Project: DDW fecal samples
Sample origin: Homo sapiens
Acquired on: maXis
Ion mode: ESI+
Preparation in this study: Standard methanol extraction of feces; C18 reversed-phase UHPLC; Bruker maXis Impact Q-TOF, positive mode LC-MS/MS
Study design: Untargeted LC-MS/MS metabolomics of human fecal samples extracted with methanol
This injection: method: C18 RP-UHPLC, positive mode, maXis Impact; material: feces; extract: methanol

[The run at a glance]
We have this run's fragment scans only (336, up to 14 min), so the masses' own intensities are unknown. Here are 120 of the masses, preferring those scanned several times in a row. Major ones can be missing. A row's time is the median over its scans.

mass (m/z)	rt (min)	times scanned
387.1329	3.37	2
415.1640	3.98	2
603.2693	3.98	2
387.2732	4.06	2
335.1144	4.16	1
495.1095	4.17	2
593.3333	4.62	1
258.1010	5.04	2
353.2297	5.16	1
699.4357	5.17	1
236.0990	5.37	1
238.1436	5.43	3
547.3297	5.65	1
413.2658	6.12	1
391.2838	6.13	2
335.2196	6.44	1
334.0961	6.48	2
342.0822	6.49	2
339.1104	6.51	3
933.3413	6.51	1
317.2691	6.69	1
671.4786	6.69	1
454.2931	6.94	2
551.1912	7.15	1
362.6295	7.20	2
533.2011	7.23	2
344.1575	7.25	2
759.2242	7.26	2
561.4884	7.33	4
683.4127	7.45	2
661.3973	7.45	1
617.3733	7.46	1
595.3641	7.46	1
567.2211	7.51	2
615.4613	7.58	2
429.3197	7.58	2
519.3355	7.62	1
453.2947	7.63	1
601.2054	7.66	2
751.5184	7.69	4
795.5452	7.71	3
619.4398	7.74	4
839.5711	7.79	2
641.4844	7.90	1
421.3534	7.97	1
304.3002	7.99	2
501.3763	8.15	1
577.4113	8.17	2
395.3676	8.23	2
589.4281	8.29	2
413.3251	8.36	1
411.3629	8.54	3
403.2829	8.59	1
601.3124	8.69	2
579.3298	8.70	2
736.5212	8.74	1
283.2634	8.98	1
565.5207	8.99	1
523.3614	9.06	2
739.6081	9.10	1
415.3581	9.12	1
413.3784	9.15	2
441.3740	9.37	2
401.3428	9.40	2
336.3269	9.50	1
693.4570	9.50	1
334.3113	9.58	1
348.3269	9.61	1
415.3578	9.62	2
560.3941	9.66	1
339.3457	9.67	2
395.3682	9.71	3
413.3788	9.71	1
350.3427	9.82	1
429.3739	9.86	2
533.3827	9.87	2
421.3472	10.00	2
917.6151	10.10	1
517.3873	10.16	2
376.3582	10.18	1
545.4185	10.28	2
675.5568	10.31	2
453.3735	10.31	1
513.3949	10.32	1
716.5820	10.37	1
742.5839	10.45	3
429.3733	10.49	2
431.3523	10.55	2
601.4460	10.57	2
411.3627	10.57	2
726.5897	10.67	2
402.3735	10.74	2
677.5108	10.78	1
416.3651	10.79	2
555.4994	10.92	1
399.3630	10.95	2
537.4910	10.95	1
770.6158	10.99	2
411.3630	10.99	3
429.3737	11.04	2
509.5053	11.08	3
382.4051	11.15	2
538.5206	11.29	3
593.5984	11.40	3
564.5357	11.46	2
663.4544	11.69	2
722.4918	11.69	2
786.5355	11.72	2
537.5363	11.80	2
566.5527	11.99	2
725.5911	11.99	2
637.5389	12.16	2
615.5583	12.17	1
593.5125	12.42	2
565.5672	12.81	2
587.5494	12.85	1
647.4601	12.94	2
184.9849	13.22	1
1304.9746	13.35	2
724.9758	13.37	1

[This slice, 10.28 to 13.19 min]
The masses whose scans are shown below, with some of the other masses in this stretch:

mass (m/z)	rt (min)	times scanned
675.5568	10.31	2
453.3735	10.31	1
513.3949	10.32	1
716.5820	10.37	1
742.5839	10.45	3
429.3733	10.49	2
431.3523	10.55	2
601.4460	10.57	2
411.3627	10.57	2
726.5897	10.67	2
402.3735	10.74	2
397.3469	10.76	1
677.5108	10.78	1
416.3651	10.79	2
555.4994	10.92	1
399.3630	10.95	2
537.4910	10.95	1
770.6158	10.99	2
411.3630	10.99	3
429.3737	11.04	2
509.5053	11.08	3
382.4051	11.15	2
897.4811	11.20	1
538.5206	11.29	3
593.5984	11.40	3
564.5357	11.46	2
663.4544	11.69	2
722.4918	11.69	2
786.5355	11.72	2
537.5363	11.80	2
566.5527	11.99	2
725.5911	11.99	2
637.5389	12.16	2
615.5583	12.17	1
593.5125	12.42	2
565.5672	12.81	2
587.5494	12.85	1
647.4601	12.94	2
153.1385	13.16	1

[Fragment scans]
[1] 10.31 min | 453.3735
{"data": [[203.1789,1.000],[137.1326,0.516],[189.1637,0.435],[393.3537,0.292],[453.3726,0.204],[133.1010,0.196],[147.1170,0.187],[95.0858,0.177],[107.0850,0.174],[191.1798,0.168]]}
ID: Ion formula C31H49O2+; adduct and structure open. (p = 0.99). Class: Prenol lipids.
Peak formulas, by exact mass:
- 95.0858 C7H11+
- 107.0850 C8H11+
- 133.1010 C10H13+
- 137.1326 C10H17+
- 147.1170 C11H15+
- 189.1637 C14H21+
- 191.1798 C14H23+
- 203.1789 C15H23+
- 453.3726 C31H49O2+ (precursor)

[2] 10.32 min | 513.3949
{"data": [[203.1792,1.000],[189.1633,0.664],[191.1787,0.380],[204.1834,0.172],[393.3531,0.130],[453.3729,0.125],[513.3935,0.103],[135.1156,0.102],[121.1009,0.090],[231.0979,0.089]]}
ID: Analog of Ursolic acid 3-acetate (CC(=O)OC1CCC2(C)C(CCC3(C)C2CC=C2C4C(C)C(C)CCC4(C(=O)O)CCC23C)C1(C)C); mass difference +14.0157, +CH2. Likely C33H52O4, observed as [M+H]+. The link is tentative.
Peak formulas, by exact mass:
- 121.1009 C9H13+
- 135.1156 C10H15+
- 189.1633 C14H21+
- 191.1787 C14H23+
- 203.1792 C15H23+
- 393.3531 C29H45+
- 453.3729 C31H49O2+
- 513.3935 C33H53O4+ (precursor)

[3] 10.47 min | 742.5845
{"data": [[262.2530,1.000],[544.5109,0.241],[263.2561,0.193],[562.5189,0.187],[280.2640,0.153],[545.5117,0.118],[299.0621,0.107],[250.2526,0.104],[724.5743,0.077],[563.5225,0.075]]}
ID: Likely formula C42H79NO9 ([M+H]+, ion C42H80NO9+). (p = 0.98). Class: Sphingolipids.
Peak formulas, by exact mass:
- 250.2526 C17H32N+
- 262.2530 C18H32N+
- 280.2640 C18H34NO+
- 544.5109 C36H66NO2+
- 562.5189 C36H68NO3+
- 724.5743 C42H78NO8+

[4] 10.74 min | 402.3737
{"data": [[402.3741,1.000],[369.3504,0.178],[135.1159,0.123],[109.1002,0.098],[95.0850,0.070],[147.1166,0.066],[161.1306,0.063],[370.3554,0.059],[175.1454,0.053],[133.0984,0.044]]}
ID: Likely formula C27H47NO ([M+H]+, ion C27H48NO+).

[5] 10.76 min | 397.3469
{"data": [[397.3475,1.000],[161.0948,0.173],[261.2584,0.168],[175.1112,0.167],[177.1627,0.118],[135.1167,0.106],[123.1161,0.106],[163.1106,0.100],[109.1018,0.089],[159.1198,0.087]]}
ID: Likely formula C28H44O ([M+H]+, ion C28H45O+). (p = 0.73). Class: Steroids and steroid derivatives.
Ranked candidates for C28H44O [M+H]+:
- CC(C)C(C)CCC(C)C1CCC2C3C=CC4=CC(=O)CCC4(C)C3CCC12C (in silico) (8%)
- CCC(C)CCCC(C)C1CCC2C3=CCC4=CC(=O)CCC4(C)C3CCC21C (7%)
- campesta-3,5-dien-7-one, CC(C)C(C)CCC(C)C1CCC2C3C(=O)C=C4C=CCCC4(C)C3CCC12C (6%)
- none of these (79%)
Peak formulas, by exact mass:
- 109.1018 C8H13+
- 123.1161 C9H15+
- 135.1167 C10H15+
- 161.0948 C11H13O+
- 163.1106 C11H15O+
- 175.1112 C12H15O+
- 177.1627 C13H21+
- 261.2584 C19H33+
- 397.3475 C28H45O+ (precursor)

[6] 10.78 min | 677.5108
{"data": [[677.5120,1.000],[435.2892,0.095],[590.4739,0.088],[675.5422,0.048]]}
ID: Ion formula C42H70NaO5+; adduct and structure open. Another ion of the same compound would help confirm this.

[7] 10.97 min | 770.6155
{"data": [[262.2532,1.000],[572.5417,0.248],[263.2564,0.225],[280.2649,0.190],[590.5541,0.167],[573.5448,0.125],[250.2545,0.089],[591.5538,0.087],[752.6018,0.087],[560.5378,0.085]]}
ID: [M+H]+ of HexCer 38:2;O3, C44H83NO9. (p = 0.99).
Peak formulas, by exact mass:
- 262.2532 C18H32N+
- 560.5378 C37H70NO2+
- 572.5417 C38H70NO2+
- 573.5448 C35H73O5+
- 752.6018 C44H82NO8+

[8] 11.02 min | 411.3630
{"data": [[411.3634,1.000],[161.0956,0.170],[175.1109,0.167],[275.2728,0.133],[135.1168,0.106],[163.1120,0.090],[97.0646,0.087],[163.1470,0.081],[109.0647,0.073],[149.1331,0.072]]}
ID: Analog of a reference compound (CC(C)CCCC(C)C1CCC2C3=CC=C4CC(=O)CCC4(C)C3CCC21C); mass difference +28.0313, +C2H4. So [M+H]+ of C29H46O. The link is tentative.
Peak formulas, by exact mass:
- 97.0646 C6H9O+
- 109.0647 C7H9O+
- 135.1168 C10H15+
- 149.1331 C11H17+
- 161.0956 C11H13O+
- 163.1120 C11H15O+
- 163.1470 C12H19+
- 175.1109 C12H15O+
- 275.2728 C20H35+
- 411.3634 C29H47O+ (precursor)

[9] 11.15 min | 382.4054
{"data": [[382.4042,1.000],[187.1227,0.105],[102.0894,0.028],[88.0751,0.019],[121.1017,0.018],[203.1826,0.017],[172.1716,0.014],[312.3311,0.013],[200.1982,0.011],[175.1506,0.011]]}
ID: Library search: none. No formula scored well. Small ions: 121.1017 C9H13+, 88.0751 C4H10NO+.

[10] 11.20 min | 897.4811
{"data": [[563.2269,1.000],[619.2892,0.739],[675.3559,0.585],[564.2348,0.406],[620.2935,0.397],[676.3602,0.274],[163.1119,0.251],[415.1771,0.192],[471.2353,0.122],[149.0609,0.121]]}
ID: Ion formula probably C53H69O12+. (p = 0.57).
Ranked candidates for C53H68O12 [M+H]+:
- CC(C)(C)c1cc(CCC(=O)OCC(COC(=O)CCc2ccc(O)cc2)(COC(=O)CCc2ccc(O)cc2)COC(=O)CCc2cc(C(C)(C)C)c(O)c(C(C)(C)C)c2)ccc1O (in silico) (14%)
- none of these (86%)
Peak formulas, by exact mass:
- 163.1119 C11H15O+
- 415.1771 C23H27O7+
- 471.2353 C27H35O7+
- 563.2269 C32H35O9+
- 564.2348 C32H36O9+•
- 619.2892 C36H43O9+
- 620.2935 C36H44O9+•
- 675.3559 C40H51O9+

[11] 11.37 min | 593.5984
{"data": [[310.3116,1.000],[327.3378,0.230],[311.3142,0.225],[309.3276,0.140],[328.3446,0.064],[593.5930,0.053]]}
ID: Likely CCCCCCCCCCCCCCCCCC(=O)NCCNC(=O)CCCCCCCCCCCCCCCCC or a close isomer (C38H76N2O2, [M+H]+). (p = 0.75). Class: Fatty Acyls.
Peak formulas, by exact mass:
- 309.3276 C20H41N2+
- 310.3116 C20H40NO+
- 327.3378 C20H43N2O+
- 593.5930 C38H77N2O2+ (precursor)

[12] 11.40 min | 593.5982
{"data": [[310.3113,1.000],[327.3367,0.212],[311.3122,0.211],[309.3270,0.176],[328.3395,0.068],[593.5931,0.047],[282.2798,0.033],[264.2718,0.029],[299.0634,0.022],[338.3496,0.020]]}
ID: Likely CCCCCCCCCCCCCCCCCC(=O)NCCNC(=O)CCCCCCCCCCCCCCCCC or a close isomer (C38H76N2O2, [M+H]+). (p = 0.75).
Peak formulas, by exact mass:
- 309.3270 C20H41N2+
- 310.3113 C20H40NO+
- 327.3367 C20H43N2O+
- 593.5931 C38H77N2O2+ (precursor)

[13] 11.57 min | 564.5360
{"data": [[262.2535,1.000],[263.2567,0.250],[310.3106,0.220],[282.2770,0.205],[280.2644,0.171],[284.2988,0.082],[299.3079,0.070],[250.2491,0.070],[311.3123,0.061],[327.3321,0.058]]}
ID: A weak lead: Cer 36:2;O2, C36H69NO3, [M+H]+. A better scan would help confirm this. (p = 0.53).
Peak formulas, by exact mass:
- 262.2535 C18H32N+
- 280.2644 C18H34NO+
- 282.2770 C18H36NO+
- 310.3106 C20H40NO+

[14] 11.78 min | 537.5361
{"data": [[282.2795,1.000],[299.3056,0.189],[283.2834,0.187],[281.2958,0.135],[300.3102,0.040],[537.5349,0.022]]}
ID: [M+H]+ of C34H68N2O2; a weak lead is N-[2-(hexadecanoylamino)ethyl]hexadecanamide, CCCCCCCCCCCCCCCC(=O)NCCNC(=O)CCCCCCCCCCCCCCC or something close to it. (p = 0.68). Class: Fatty Acyls.
Peak formulas, by exact mass:
- 281.2958 C18H37N2+
- 282.2795 C18H36NO+
- 299.3056 C18H39N2O+
- 537.5349 C34H69N2O2+ (precursor)

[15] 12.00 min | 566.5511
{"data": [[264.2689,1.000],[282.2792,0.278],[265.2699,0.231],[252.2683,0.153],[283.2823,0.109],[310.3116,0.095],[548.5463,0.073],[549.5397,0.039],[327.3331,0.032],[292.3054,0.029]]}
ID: The fragments point to ceramide: Cer 18:1;O2/18:0, C36H71NO3, [M+H]+.
Peak formulas, by exact mass:
- 252.2683 C17H34N+
- 264.2689 C18H34N+
- 282.2792 C18H36NO+
- 310.3116 C20H40NO+

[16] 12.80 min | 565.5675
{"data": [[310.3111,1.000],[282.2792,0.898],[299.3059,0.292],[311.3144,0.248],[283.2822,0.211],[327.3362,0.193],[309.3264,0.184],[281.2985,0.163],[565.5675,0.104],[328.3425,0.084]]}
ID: Likely N-[2-(hexadecanoylamino)ethyl]octadecanamide, CCCCCCCCCCCCCCCCCC(=O)NCCNC(=O)CCCCCCCCCCCCCCC or a close isomer (C36H72N2O2, [M+H]+). (p = 0.73). Class: Fatty Acyls.
Peak formulas, by exact mass:
- 282.2792 C18H36NO+
- 299.3059 C18H39N2O+
- 309.3264 C20H41N2+
- 310.3111 C20H40NO+
- 327.3362 C20H43N2O+
- 565.5675 C36H73N2O2+ (precursor)

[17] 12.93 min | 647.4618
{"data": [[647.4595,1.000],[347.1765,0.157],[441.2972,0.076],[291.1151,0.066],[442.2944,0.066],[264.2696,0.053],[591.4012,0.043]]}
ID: Likely formula C42H63O3P ([M+H]+, ion C42H64O3P+).

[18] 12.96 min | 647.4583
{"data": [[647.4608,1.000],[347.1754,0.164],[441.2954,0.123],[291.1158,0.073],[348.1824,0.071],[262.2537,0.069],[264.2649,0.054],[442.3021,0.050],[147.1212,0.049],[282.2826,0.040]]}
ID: Ion formula C42H64O3P+; adduct and structure open. A better scan would help confirm this.

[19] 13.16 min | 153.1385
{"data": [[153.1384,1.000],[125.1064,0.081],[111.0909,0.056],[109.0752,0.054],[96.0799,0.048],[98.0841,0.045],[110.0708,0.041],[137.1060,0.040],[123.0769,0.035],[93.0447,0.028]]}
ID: Ion formula C9H17N2+; adduct and structure open. (p = 1.00). Class: Azepanes.
Peak formulas, by exact mass:
- 96.0799 C6H10N+
- 109.0752 C6H9N2+
- 111.0909 C6H11N2+
- 125.1064 C7H13N2+
- 137.1060 C8H13N2+
- 153.1384 C9H17N2+ (precursor)

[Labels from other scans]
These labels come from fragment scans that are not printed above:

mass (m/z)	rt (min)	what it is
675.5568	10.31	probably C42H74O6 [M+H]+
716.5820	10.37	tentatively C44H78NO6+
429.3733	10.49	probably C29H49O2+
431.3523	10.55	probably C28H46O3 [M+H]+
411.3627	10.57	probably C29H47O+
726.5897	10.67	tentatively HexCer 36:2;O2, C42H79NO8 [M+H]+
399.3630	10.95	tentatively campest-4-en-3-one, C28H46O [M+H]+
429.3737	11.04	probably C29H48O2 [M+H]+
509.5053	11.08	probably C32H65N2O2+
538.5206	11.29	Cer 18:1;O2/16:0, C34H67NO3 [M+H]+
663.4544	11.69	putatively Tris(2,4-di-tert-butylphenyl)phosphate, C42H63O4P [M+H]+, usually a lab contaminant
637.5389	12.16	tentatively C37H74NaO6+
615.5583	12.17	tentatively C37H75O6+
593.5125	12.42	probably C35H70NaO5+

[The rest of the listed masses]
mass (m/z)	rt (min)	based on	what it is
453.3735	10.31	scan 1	C31H49O2+
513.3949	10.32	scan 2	probably C33H52O4 [M+H]+
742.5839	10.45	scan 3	probably C42H79NO9 [M+H]+
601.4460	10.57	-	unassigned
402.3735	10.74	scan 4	probably C27H47NO [M+H]+
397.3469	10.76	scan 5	probably C28H44O [M+H]+
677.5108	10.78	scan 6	probably C42H70NaO5+
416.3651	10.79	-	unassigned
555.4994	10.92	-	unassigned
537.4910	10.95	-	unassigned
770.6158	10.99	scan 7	HexCer 38:2;O3, C44H83NO9 [M+H]+
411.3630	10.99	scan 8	probably C29H46O [M+H]+
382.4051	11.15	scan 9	unassigned
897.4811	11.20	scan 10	tentatively C53H69O12+
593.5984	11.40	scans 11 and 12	likely CCCCCCCCCCCCCCCCCC(=O)NCCNC(=O)CCCCCCCCCCCCCCCCC or an isomer, C38H76N2O2 [M+H]+, usually a lab contaminant
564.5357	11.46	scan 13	tentatively Cer 36:2;O2, C36H69NO3 [M+H]+
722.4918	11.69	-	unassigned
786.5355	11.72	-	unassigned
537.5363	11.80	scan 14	tentatively N-[2-(hexadecanoylamino)ethyl]hexadecanamide or an isomer, C34H68N2O2 [M+H]+, usually a lab contaminant
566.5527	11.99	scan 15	Cer 18:1;O2/18:0, C36H71NO3 [M+H]+
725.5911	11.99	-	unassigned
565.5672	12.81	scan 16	likely N-[2-(hexadecanoylamino)ethyl]octadecanamide or an isomer, C36H72N2O2 [M+H]+, usually a lab contaminant
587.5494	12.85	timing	probably [M+Na]+ of the molecule that gives 565.5672 (likely N-[2-(hexadecanoylamino)ethyl]octadecanamide or an isomer), usually a lab contaminant
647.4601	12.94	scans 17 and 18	probably C42H63O3P [M+H]+
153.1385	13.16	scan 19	C9H17N2+

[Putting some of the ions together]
- At 12.81 min, 2 masses probably come from one molecule, likely N-[2-(hexadecanoylamino)ethyl]octadecanamide or an isomer (C36H72N2O2), usually a lab contaminant: 565.5672 [M+H]+ and 587.5494 [M+Na]+.